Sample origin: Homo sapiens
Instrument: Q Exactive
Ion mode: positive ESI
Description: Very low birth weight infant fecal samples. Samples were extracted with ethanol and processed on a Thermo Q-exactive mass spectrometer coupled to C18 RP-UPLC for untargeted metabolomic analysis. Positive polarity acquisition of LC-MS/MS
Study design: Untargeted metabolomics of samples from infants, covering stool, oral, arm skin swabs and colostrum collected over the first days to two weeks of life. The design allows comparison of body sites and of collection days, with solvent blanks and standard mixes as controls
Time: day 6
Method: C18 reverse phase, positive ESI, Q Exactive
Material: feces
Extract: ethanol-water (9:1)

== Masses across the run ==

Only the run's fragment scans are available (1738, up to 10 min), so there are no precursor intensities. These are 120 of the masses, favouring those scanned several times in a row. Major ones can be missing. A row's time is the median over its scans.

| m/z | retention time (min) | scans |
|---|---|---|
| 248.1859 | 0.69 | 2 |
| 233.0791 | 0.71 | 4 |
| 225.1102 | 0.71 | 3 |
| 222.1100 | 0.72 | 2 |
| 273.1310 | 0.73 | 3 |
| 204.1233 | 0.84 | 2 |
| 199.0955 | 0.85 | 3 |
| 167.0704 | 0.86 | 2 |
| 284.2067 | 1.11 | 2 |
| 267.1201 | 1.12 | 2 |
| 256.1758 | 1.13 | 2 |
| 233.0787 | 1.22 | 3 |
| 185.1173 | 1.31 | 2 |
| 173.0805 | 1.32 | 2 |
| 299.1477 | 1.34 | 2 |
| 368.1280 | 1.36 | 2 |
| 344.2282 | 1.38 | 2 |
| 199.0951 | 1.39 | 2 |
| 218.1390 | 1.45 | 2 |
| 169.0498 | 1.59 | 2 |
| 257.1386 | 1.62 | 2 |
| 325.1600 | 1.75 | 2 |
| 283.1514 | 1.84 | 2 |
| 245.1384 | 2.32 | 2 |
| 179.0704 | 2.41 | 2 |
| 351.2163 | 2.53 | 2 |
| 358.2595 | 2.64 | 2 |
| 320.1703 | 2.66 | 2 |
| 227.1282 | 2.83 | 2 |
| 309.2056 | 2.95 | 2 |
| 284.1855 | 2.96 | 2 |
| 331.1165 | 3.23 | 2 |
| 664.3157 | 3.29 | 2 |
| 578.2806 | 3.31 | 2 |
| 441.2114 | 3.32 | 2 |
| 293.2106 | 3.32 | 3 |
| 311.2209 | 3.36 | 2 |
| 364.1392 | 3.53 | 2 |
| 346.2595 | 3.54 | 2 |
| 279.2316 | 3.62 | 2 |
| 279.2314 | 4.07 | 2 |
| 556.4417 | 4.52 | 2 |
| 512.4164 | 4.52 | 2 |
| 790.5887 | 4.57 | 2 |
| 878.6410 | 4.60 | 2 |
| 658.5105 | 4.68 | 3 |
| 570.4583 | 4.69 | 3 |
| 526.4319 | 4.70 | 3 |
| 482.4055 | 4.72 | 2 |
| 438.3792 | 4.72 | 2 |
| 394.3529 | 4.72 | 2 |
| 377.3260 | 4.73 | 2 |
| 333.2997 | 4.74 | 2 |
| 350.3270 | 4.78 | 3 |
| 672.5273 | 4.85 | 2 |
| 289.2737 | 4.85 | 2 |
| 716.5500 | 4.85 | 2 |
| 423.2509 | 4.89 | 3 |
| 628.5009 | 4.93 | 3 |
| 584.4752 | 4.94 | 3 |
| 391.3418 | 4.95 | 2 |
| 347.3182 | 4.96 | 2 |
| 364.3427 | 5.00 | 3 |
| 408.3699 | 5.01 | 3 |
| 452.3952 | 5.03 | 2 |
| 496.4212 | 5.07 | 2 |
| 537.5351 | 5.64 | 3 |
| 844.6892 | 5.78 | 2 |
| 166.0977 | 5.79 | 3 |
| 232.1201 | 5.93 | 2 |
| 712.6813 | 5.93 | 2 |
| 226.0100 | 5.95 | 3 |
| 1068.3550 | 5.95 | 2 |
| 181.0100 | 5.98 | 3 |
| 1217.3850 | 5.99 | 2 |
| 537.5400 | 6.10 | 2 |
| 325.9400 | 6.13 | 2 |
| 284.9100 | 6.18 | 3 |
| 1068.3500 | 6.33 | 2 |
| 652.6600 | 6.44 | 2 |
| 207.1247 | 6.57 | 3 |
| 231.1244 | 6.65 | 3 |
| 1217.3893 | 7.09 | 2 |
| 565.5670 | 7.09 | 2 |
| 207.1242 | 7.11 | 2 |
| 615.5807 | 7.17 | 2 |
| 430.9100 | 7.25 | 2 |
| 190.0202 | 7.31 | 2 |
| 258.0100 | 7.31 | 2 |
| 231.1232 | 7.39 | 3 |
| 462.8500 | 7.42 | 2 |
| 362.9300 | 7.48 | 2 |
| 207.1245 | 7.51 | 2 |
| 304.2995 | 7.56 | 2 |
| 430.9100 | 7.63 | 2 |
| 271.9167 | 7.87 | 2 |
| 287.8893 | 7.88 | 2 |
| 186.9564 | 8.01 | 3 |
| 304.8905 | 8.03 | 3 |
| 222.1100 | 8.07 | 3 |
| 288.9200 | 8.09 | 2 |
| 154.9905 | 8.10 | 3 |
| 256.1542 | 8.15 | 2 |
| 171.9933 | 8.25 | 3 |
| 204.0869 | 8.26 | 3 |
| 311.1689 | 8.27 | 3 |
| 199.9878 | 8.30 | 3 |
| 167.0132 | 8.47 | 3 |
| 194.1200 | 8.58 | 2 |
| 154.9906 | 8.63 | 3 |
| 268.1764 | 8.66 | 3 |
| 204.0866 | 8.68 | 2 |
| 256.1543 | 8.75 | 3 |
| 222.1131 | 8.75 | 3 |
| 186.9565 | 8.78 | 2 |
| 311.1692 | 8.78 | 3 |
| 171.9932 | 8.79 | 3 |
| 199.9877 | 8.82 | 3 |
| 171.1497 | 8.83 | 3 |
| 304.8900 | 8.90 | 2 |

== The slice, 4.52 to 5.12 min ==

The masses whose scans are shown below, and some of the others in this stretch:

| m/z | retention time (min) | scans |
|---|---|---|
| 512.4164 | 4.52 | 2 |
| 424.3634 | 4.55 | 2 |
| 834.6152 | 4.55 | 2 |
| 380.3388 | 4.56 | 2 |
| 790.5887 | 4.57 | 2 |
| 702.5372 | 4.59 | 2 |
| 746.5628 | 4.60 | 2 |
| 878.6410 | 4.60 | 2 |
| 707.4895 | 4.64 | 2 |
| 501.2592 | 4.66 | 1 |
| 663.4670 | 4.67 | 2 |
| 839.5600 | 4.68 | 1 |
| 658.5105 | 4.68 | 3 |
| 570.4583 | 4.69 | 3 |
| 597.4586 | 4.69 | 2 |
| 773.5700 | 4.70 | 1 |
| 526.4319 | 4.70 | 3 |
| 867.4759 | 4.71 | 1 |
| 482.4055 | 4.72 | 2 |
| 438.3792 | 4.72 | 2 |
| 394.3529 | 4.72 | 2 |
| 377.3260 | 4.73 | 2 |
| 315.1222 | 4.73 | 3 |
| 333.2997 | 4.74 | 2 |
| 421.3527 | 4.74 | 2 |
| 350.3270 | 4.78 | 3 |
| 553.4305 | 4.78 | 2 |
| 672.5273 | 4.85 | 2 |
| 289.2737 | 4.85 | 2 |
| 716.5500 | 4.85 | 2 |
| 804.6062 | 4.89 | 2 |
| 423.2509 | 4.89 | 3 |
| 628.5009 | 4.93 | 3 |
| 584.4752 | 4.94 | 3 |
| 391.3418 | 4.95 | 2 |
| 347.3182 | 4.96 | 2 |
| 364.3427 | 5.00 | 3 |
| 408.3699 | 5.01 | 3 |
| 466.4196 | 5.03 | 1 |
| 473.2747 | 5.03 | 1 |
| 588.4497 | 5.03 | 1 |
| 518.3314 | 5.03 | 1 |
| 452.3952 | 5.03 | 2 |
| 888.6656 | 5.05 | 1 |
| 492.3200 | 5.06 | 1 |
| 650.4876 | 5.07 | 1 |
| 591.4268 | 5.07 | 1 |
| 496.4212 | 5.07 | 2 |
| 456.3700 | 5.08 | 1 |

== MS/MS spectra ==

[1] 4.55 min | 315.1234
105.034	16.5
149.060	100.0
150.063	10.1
Likely Diethylene glycol dibenzoate, O=C(OCCOCCOC(=O)c1ccccc1)c1ccccc1 (C18H18O5, [M+H]+). Estimated probability 0.84.
Structure candidates for C18H18O5 [M+H]+, most likely first: Diethylene glycol dibenzoate, O=C(OCCOCCOC(=O)c1ccccc1)c1ccccc1: 84%; not listed: 16%
Fragment ions: 149.060 C9H9O2+ (piece *CCOC(=O)c1ccccc1); 105.034 C7H5O+ benzoyl

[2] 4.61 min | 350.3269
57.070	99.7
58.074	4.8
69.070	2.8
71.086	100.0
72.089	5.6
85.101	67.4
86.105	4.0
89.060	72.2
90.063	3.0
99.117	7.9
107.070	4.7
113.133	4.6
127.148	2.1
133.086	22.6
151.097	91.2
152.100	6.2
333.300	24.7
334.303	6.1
[M+NH4]+ of C19H40O4; a weak lead is 2-[2-(2-tridecoxyethoxy)ethoxy]ethanol, CCCCCCCCCCCCCOCCOCCOCCO or something close to it. Estimated probability 0.59. Class: Organooxygen compounds.
Fragment ions: 333.300 C19H41O4+ loss of NH3; 151.097 C6H15O4+ loss of C13H29N; 113.133 C8H17+; 107.070 C4H11O3+; 99.117 C7H15+; 85.101 C6H13+; 71.086 C5H11+; 57.070 C4H9+

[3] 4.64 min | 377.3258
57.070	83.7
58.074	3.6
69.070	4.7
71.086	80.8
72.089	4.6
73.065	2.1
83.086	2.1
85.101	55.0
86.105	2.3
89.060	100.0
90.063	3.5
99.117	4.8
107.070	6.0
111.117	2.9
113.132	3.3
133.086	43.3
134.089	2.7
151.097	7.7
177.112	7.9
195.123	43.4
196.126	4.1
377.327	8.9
[M+H]+ of C21H44O5; a weak lead is 2-[2-[2-(2-tridecoxyethoxy)ethoxy]ethoxy]ethanol, CCCCCCCCCCCCCOCCOCCOCCOCCO or something close to it. Estimated probability 0.58. Class: Organooxygen compounds.
Fragment ions: 377.327 C21H45O5+ (precursor); 195.123 C8H19O5+ loss of C13H26; 151.097 C6H15O4+; 107.070 C4H11O3+; 99.117 C7H15+; 85.101 C6H13+; 71.086 C5H11+; 69.070 C5H9+; 57.070 C4H9+

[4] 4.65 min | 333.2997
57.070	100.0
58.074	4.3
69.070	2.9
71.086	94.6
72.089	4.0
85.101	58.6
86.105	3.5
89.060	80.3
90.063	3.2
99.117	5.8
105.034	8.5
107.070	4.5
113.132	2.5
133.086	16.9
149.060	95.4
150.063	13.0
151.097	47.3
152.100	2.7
Appears at about the same time as scan 2, and together they fit one molecule, C19H40O4, as [M+NH4]+ there and [M+H]+ here. [M+H]+ of C19H40O4; a weak lead is 2-[2-(2-tridecoxyethoxy)ethoxy]ethanol, CCCCCCCCCCCCCOCCOCCOCCO or something close to it. Estimated probability 0.63. Class: Organooxygen compounds.
Fragment ions: 151.097 C6H15O4+ loss of C13H26; 107.070 C4H11O3+; 99.117 C7H15+; 85.101 C6H13+; 71.086 C5H11+; 57.070 C4H9+

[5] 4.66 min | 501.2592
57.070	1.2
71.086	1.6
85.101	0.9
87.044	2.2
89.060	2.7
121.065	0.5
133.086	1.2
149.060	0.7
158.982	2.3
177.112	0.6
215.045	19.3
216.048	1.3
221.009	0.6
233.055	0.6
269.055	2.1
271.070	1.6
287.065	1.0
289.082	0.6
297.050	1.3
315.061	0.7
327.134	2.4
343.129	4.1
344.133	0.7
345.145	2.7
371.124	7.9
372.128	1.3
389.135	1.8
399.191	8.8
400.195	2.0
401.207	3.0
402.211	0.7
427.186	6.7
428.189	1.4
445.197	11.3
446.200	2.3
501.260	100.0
Mass differences fit C4H8 to 445.197. Small ions: 89.060 C4H9O2+, 87.044 C4H7O2+, 71.086 C5H11+, 57.070 C4H9+. Tentative formulas, best first: C27H37N2O7+, score 0.32.

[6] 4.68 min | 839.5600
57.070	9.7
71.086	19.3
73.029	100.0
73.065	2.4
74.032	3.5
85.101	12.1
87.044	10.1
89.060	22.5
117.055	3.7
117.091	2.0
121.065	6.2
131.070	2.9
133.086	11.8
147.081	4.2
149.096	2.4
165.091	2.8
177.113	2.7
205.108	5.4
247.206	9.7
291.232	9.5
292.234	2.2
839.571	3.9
Tentative composition C48H81NaO8P+. Another ion of the same compound would help confirm this. Estimated probability 0.74.
Fragment ions: 291.232 C19H31O2+; 247.206 C17H27O+; 205.108 C9H17O5+; 147.081 C10H11O+; 121.065 C8H9O+; 87.044 C4H7O2+; 85.101 C6H13+; 73.029 C3H5O2+; 71.086 C5H11+; 57.070 C4H9+

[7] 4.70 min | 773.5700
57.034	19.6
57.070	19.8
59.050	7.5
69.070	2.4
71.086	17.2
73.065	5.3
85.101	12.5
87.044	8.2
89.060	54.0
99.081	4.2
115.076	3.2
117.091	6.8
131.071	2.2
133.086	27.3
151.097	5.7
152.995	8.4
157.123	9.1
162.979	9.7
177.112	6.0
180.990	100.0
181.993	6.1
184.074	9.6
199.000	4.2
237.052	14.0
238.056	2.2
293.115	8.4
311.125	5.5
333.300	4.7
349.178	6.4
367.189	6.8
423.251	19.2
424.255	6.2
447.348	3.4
Small ions: 157.123 C9H17O2+, 89.060 C4H9O2+, 87.044 C4H7O2+, 85.101 C6H13+, 73.065 C4H9O+, 71.086 C5H11+, 59.050 C3H7O+, 57.070 C4H9+, 57.034 C3H5O+.

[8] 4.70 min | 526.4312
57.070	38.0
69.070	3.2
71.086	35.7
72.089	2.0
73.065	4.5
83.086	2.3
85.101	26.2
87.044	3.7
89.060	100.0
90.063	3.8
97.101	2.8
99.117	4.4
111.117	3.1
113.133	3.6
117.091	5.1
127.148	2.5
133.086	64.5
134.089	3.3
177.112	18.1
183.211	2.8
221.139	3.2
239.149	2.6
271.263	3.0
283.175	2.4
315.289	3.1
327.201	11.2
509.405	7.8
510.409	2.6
[M+NH4]+ of C27H56O8; a weak lead is CCCCCCCCCCCCCOCCOCCOCCOCCOCCOCCOCCO or something close to it. Estimated probability 0.69. Class: Organooxygen compounds.
Fragment ions: 509.405 C27H57O8+ loss of NH3; 327.201 C14H31O8+ loss of C13H29N; 117.091 C6H13O2+; 99.117 C7H15+; 85.101 C6H13+; 73.065 C4H9O+; 71.086 C5H11+; 57.070 C4H9+

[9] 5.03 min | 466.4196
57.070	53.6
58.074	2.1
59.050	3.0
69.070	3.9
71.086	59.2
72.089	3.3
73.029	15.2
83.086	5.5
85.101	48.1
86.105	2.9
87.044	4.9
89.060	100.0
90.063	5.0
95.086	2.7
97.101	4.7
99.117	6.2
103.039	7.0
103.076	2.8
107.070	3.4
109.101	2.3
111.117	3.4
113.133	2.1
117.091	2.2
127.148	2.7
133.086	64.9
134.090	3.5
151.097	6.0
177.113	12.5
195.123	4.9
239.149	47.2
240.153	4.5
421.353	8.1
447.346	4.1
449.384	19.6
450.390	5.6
Small ions: 103.039 C4H7O3+, 99.117 C7H15+, 89.060 C4H9O2+, 85.101 C6H13+, 83.086 C6H11+, 73.029 C3H5O2+, 71.086 C5H11+, 57.070 C4H9+.

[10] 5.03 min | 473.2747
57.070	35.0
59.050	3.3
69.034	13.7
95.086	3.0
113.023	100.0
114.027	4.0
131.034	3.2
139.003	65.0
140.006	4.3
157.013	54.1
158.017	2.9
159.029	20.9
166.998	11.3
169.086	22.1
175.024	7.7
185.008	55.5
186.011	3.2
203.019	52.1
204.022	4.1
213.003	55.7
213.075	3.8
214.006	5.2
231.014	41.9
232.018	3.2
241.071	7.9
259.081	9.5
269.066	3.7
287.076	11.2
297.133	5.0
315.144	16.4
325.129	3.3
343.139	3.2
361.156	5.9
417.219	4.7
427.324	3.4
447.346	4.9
Likely formula C24H40O9 ([M+H]+, ion C24H41O9+). Estimated probability 0.80. Class: Carboxylic acids and derivatives.
Structure candidates for C24H40O9 [M+H]+, most likely first: tetrabutyl oxolane-2,3,4,5-tetracarboxylate, CCCCOC(=O)C1OC(C(=O)OCCCC)C(C(=O)OCCCC)C1C(=O)OCCCC: 15%; tetrakis(2-methylpropyl) oxolane-2,3,4,5-tetracarboxylate, CC(C)COC(=O)C1OC(C(=O)OCC(C)C)C(C(=O)OCC(C)C)C1C(=O)OCC(C)C: 13%; not listed: 72%
Fragment ions: 315.144 C15H23O7+ loss of C9H18O2; 297.133 C15H21O6+ loss of C9H20O3; 287.076 C12H15O8+ loss of C12H26O; 259.081 C11H15O7+; 241.071 C11H13O6+; 231.014 C8H7O8+; 213.003 C8H5O7+; 203.019 C7H7O7+; 185.008 C7H5O6+; 175.024 C6H7O6+; 169.086 C9H13O3+; 159.029 C6H7O5+; 157.013 C6H5O5+; 113.023 C5H5O3+; 69.034 C4H5O+; 57.070 C4H9+

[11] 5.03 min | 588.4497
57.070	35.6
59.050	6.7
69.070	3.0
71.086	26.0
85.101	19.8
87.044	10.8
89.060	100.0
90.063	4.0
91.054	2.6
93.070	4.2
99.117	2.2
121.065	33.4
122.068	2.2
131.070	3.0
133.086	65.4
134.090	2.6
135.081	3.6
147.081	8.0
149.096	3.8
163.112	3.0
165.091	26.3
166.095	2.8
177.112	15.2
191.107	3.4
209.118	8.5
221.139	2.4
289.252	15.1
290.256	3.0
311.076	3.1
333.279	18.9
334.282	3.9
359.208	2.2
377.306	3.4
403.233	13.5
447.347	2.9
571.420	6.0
[M+NH4]+ of C32H58O8; a weak lead is CCCCCCCCCCCCc1ccc(OCCOCCOCCOCCOCCOCCOCCO)cc1 or something close to it. Estimated probability 0.52.
Structure candidates for C32H58O8 [M+NH4]+, most likely first: CCCCCCCCCCCCc1ccc(OCCOCCOCCOCCOCCOCCOCCO)cc1: 9%; CCCCCCCCCCC(C)c1ccc(OCCOCCOCCOCCOCCOCCOCCO)cc1 (in silico): 3%; not listed: 88%
Fragment ions: 571.420 C32H59O8+ loss of NH3; 403.233 C20H35O8+ loss of C12H27N; 289.252 C20H33O+; 209.118 C12H17O3+; 165.091 C10H13O2+; 147.081 C10H11O+; 121.065 C8H9O+; 93.070 C7H9+; 87.044 C4H7O2+; 85.101 C6H13+; 71.086 C5H11+; 59.050 C3H7O+; 57.070 C4H9+

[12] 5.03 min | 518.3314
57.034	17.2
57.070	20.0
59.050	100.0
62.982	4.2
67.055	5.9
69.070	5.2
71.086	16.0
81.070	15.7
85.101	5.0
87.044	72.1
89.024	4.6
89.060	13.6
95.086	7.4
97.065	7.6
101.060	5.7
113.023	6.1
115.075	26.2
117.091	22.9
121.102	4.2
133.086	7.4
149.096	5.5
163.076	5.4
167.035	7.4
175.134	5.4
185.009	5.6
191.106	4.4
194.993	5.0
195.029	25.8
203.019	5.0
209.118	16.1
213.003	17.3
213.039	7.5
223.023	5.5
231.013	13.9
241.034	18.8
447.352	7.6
Likely formula C26H44O9 ([M+NH4]+, ion C26H48NO9+). Estimated probability 0.74.
Fragment ions: 241.034 C10H9O7+; 231.013 C8H7O8+; 223.023 C10H7O6+; 213.039 C9H9O6+; 213.003 C8H5O7+; 209.118 C12H17O3+; 203.019 C7H7O7+; 195.029 C9H7O5+; 191.106 C12H15O2+; 185.009 C7H5O6+; 175.134 C9H19O3+; 167.035 C8H7O4+; 163.076 C10H11O2+; 149.096 C10H13O+; 133.086 C6H13O3+; 121.102 C9H13+; 117.091 C6H13O2+; 115.075 C6H11O2+; 113.023 C5H5O3+; 101.060 C5H9O2+; 97.065 C6H9O+; 95.086 C7H11+; 89.060 C4H9O2+; 89.024 C3H5O3+; 87.044 C4H7O2+; 85.101 C6H13+; 81.070 C6H9+; 71.086 C5H11+; 69.070 C5H9+; 67.055 C5H7+; 59.050 C3H7O+; 57.070 C4H9+; 57.034 C3H5O+

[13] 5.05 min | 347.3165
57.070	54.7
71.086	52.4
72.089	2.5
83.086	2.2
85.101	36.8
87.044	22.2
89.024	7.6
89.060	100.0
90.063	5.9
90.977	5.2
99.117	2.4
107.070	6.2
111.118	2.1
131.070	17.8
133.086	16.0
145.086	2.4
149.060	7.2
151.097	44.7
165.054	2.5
[M+H]+ of C20H42O4; a weak lead is 2-[2-(2-tetradecoxyethoxy)ethoxy]ethanol, CCCCCCCCCCCCCCOCCOCCOCCO or something close to it. Estimated probability 0.69. Class: Organooxygen compounds.
Fragment ions: 151.097 C6H15O4+ loss of C14H28; 131.070 C6H11O3+; 107.070 C4H11O3+; 89.024 C3H5O3+; 87.044 C4H7O2+; 85.101 C6H13+; 71.086 C5H11+; 57.070 C4H9+

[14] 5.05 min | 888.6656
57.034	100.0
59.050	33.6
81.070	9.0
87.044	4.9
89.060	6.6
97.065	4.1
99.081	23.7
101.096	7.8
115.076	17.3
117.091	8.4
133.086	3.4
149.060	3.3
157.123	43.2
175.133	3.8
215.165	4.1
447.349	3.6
Tentative composition C45H94NO15+. Estimated probability 0.55.
Structure candidates for C45H90O15 [M+NH4]+, most likely first: C=CCOC(C)COC(C)COC(C)COC(C)COC(C)COC(C)COC(C)COC(C)COC(C)COC(C)COC(C)COC(C)COC(C)COC(C)CO (in silico): 10%; not listed: 90%
Fragment ions: 215.165 C12H23O3+; 157.123 C9H17O2+; 117.091 C6H13O2+; 115.076 C6H11O2+; 101.096 C6H13O+; 99.081 C6H11O+; 97.065 C6H9O+; 89.060 C4H9O2+; 87.044 C4H7O2+; 81.070 C6H9+; 59.050 C3H7O+; 57.034 C3H5O+

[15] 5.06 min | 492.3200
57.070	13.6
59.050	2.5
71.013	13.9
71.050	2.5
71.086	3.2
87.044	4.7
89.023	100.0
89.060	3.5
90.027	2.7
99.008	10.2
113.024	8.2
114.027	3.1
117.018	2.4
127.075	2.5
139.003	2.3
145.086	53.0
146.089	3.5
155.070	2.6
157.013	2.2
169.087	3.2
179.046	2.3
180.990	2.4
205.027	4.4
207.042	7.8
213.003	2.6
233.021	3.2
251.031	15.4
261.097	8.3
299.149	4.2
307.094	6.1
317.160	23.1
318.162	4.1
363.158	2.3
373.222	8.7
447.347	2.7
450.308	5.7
Likely formula C24H42O9 ([M+NH4]+, ion C24H46NO9+). Estimated probability 0.88.
Structure candidates for C24H42O9 [M+NH4]+, most likely first: CCCCOC(=O)CC(OC(CC(=O)OCCCC)C(=O)OCCCC)C(=O)OCCCC (in silico): 11%; not listed: 89%
Fragment ions: 450.308 C22H44NO8+ loss of C2H2O; 373.222 C19H33O7+ loss of C5H13NO2; 317.160 C15H25O7+ loss of C9H21NO2; 261.097 C11H17O7+; 145.086 C7H13O3+; 113.024 C5H5O3+; 99.008 C4H3O3+; 89.023 C3H5O3+; 87.044 C4H7O2+; 71.013 C3H3O2+; 57.070 C4H9+

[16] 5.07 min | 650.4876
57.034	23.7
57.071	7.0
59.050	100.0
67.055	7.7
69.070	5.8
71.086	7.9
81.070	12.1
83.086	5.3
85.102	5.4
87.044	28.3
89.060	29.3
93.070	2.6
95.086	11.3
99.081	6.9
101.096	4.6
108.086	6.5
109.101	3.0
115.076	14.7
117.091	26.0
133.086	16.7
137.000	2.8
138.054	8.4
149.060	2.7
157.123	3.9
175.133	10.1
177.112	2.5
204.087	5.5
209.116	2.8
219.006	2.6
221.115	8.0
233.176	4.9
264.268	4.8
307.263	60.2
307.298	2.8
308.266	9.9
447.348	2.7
Tentative composition C34H68NO10+. Another ion of the same compound would help confirm this. Estimated probability 0.69.
Fragment ions: 307.263 C20H35O2+; 264.268 C18H34N+; 233.176 C12H25O4+; 204.087 C8H14NO5+; 175.133 C9H19O3+; 138.054 C7H8NO2+; 117.091 C6H13O2+; 115.076 C6H11O2+; 101.096 C6H13O+; 99.081 C6H11O+; 95.086 C7H11+; 87.044 C4H7O2+; 85.102 C6H13+; 83.086 C6H11+; 81.070 C6H9+; 71.086 C5H11+; 69.070 C5H9+; 67.055 C5H7+; 59.050 C3H7O+; 57.071 C4H9+; 57.034 C3H5O+

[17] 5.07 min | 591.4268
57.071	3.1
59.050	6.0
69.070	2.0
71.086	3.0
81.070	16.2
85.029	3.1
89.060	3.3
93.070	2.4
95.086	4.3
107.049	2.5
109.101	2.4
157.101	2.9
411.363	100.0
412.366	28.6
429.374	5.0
Likely formula C35H58O7 ([M+H]+, ion C35H59O7+). Estimated probability 0.86. Class: Steroids and steroid derivatives.
Structure candidates for C35H58O7 [M+H]+, most likely first: CCC(CCC(C)C1CCC2C3C(=O)C=C4CC(OC5OC(CO)C(O)C(O)C5O)CCC4(C)C3CCC12C)C(C)C: 49%; not listed: 51%
Fragment ions: 429.374 C29H49O2+ loss of C6H10O5; 411.363 C29H47O+ loss of C6H12O6; 95.086 C7H11+; 81.070 C6H9+; 59.050 C3H7O+

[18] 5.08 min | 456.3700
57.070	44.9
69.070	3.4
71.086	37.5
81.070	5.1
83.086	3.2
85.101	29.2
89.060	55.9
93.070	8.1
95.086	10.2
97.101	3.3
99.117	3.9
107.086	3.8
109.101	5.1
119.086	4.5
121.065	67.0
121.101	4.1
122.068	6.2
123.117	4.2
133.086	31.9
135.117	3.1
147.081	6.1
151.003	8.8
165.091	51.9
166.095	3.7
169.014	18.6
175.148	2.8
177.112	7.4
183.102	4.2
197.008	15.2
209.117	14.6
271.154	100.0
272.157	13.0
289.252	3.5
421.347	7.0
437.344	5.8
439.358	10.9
Small ions: 109.101 C8H13+, 95.086 C7H11+, 93.070 C7H9+, 89.060 C4H9O2+, 85.101 C6H13+, 81.070 C6H9+, 71.086 C5H11+, 57.070 C4H9+.

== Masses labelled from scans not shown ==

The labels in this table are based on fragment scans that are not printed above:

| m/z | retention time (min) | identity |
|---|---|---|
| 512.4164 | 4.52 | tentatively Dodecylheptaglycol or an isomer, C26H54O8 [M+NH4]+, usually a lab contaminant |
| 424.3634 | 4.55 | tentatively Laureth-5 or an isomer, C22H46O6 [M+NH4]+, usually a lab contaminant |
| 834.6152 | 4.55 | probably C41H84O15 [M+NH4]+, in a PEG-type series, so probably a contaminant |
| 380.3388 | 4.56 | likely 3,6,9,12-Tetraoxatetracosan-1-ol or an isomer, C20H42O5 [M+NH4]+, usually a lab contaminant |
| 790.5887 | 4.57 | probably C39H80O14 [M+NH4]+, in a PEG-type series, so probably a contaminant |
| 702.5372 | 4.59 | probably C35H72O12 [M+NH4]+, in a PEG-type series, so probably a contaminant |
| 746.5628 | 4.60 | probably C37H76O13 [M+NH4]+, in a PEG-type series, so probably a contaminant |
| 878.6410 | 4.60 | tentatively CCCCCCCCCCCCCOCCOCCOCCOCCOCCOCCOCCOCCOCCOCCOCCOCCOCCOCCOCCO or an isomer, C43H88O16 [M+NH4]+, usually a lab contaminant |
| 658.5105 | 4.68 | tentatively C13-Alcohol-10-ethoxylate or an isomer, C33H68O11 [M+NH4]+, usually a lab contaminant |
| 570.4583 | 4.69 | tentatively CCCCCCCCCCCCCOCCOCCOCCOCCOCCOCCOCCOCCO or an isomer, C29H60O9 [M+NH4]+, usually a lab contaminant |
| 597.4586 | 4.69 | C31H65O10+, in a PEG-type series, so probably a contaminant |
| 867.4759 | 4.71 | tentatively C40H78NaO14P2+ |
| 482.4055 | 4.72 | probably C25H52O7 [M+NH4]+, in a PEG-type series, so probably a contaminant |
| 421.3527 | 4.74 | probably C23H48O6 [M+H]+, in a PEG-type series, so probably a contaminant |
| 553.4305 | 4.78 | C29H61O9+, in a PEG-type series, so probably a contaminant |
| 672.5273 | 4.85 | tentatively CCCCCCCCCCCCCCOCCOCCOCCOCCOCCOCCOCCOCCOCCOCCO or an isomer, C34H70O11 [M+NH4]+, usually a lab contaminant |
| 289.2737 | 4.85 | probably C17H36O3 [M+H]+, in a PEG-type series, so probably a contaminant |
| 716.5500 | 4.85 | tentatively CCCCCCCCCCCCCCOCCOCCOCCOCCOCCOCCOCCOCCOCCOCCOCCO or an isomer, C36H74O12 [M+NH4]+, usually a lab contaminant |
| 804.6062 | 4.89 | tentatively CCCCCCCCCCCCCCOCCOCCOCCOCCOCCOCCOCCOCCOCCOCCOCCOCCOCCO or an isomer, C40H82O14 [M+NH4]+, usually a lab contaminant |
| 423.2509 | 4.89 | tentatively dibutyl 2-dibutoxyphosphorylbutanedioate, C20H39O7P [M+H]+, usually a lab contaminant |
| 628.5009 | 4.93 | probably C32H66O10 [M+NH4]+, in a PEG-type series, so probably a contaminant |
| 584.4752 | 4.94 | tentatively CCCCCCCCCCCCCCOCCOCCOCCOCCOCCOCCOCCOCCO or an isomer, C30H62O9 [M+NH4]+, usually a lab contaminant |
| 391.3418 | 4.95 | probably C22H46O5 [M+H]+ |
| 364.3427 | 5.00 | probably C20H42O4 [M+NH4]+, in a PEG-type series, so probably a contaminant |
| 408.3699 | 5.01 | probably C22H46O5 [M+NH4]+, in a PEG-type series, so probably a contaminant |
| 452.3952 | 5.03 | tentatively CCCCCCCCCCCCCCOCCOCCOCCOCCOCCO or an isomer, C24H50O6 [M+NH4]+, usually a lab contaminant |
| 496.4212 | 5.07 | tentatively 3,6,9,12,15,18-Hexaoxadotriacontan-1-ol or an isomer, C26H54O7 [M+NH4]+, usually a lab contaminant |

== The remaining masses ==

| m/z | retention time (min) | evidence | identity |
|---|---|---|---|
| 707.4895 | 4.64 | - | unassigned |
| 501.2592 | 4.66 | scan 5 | unassigned |
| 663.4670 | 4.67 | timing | probably [M+Na]+ of the molecule that gives 658.5105 (tentatively C13-Alcohol-10-ethoxylate or an isomer), usually a lab contaminant |
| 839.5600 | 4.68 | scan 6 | tentatively C48H81NaO8P+ |
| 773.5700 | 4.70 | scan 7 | unassigned |
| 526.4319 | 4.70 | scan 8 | tentatively CCCCCCCCCCCCCOCCOCCOCCOCCOCCOCCOCCO or an isomer, C27H56O8 [M+NH4]+, usually a lab contaminant |
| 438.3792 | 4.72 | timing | probably [M+NH4]+ of the molecule that gives 421.3527 (C23H48O6), in a PEG-type series, so probably a contaminant |
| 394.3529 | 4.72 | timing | probably [M+NH4]+ of the molecule that gives 377.3260 (C21H44O5), usually a lab contaminant |
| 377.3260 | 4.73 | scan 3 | tentatively 2-[2-[2-(2-tridecoxyethoxy)ethoxy]ethoxy]ethanol or an isomer, C21H44O5 [M+H]+, usually a lab contaminant |
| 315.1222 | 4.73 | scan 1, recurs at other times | likely Diethylene glycol dibenzoate, C18H18O5 [M+H]+, usually a lab contaminant (perhaps background, or a peak's tail) |
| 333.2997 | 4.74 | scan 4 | tentatively 2-[2-(2-tridecoxyethoxy)ethoxy]ethanol or an isomer, C19H40O4 [M+H]+, usually a lab contaminant |
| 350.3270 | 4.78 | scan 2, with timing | probably [M+NH4]+ of the molecule that gives 333.2997 (tentatively 2-[2-(2-tridecoxyethoxy)ethoxy]ethanol or an isomer), usually a lab contaminant |
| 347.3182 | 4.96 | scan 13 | tentatively 2-[2-(2-tetradecoxyethoxy)ethoxy]ethanol or an isomer, C20H42O4 [M+H]+, usually a lab contaminant |
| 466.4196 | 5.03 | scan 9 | unassigned |
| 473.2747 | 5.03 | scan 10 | probably C24H40O9 [M+H]+ |
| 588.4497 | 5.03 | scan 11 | tentatively CCCCCCCCCCCCc1ccc(OCCOCCOCCOCCOCCOCCOCCO)cc1 or an isomer, C32H58O8 [M+NH4]+, usually a lab contaminant |
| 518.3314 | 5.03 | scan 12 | probably C26H44O9 [M+NH4]+ |
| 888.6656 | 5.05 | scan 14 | tentatively C45H94NO15+ |
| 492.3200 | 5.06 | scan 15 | probably C24H42O9 [M+NH4]+ |
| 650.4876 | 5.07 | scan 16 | tentatively C34H68NO10+ |
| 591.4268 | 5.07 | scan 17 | probably C35H58O7 [M+H]+ |
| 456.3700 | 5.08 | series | probably a PEG-type polymer or detergent, one of a series with steps of C2H4O |

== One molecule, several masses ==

- At 4.68 min, 2 masses probably come from one molecule, tentatively C13-Alcohol-10-ethoxylate or an isomer (C33H68O11), usually a lab contaminant: 658.5105 [M+NH4]+ and 663.4670 [M+Na]+.
- At 4.73 min, 2 masses probably come from one molecule, tentatively 2-[2-[2-(2-tridecoxyethoxy)ethoxy]ethoxy]ethanol or an isomer (C21H44O5), usually a lab contaminant: 377.3260 [M+H]+ and 394.3529 [M+NH4]+.
- At 4.74 min, 2 masses probably come from one molecule, tentatively 2-[2-(2-tridecoxyethoxy)ethoxy]ethanol or an isomer (C19H40O4), usually a lab contaminant: 333.2997 [M+H]+ and 350.3270 [M+NH4]+.
- At 4.74 min, 2 masses probably come from one molecule, C23H48O6, in a PEG-type series, so probably a contaminant: 421.3527 [M+H]+ and 438.3792 [M+NH4]+.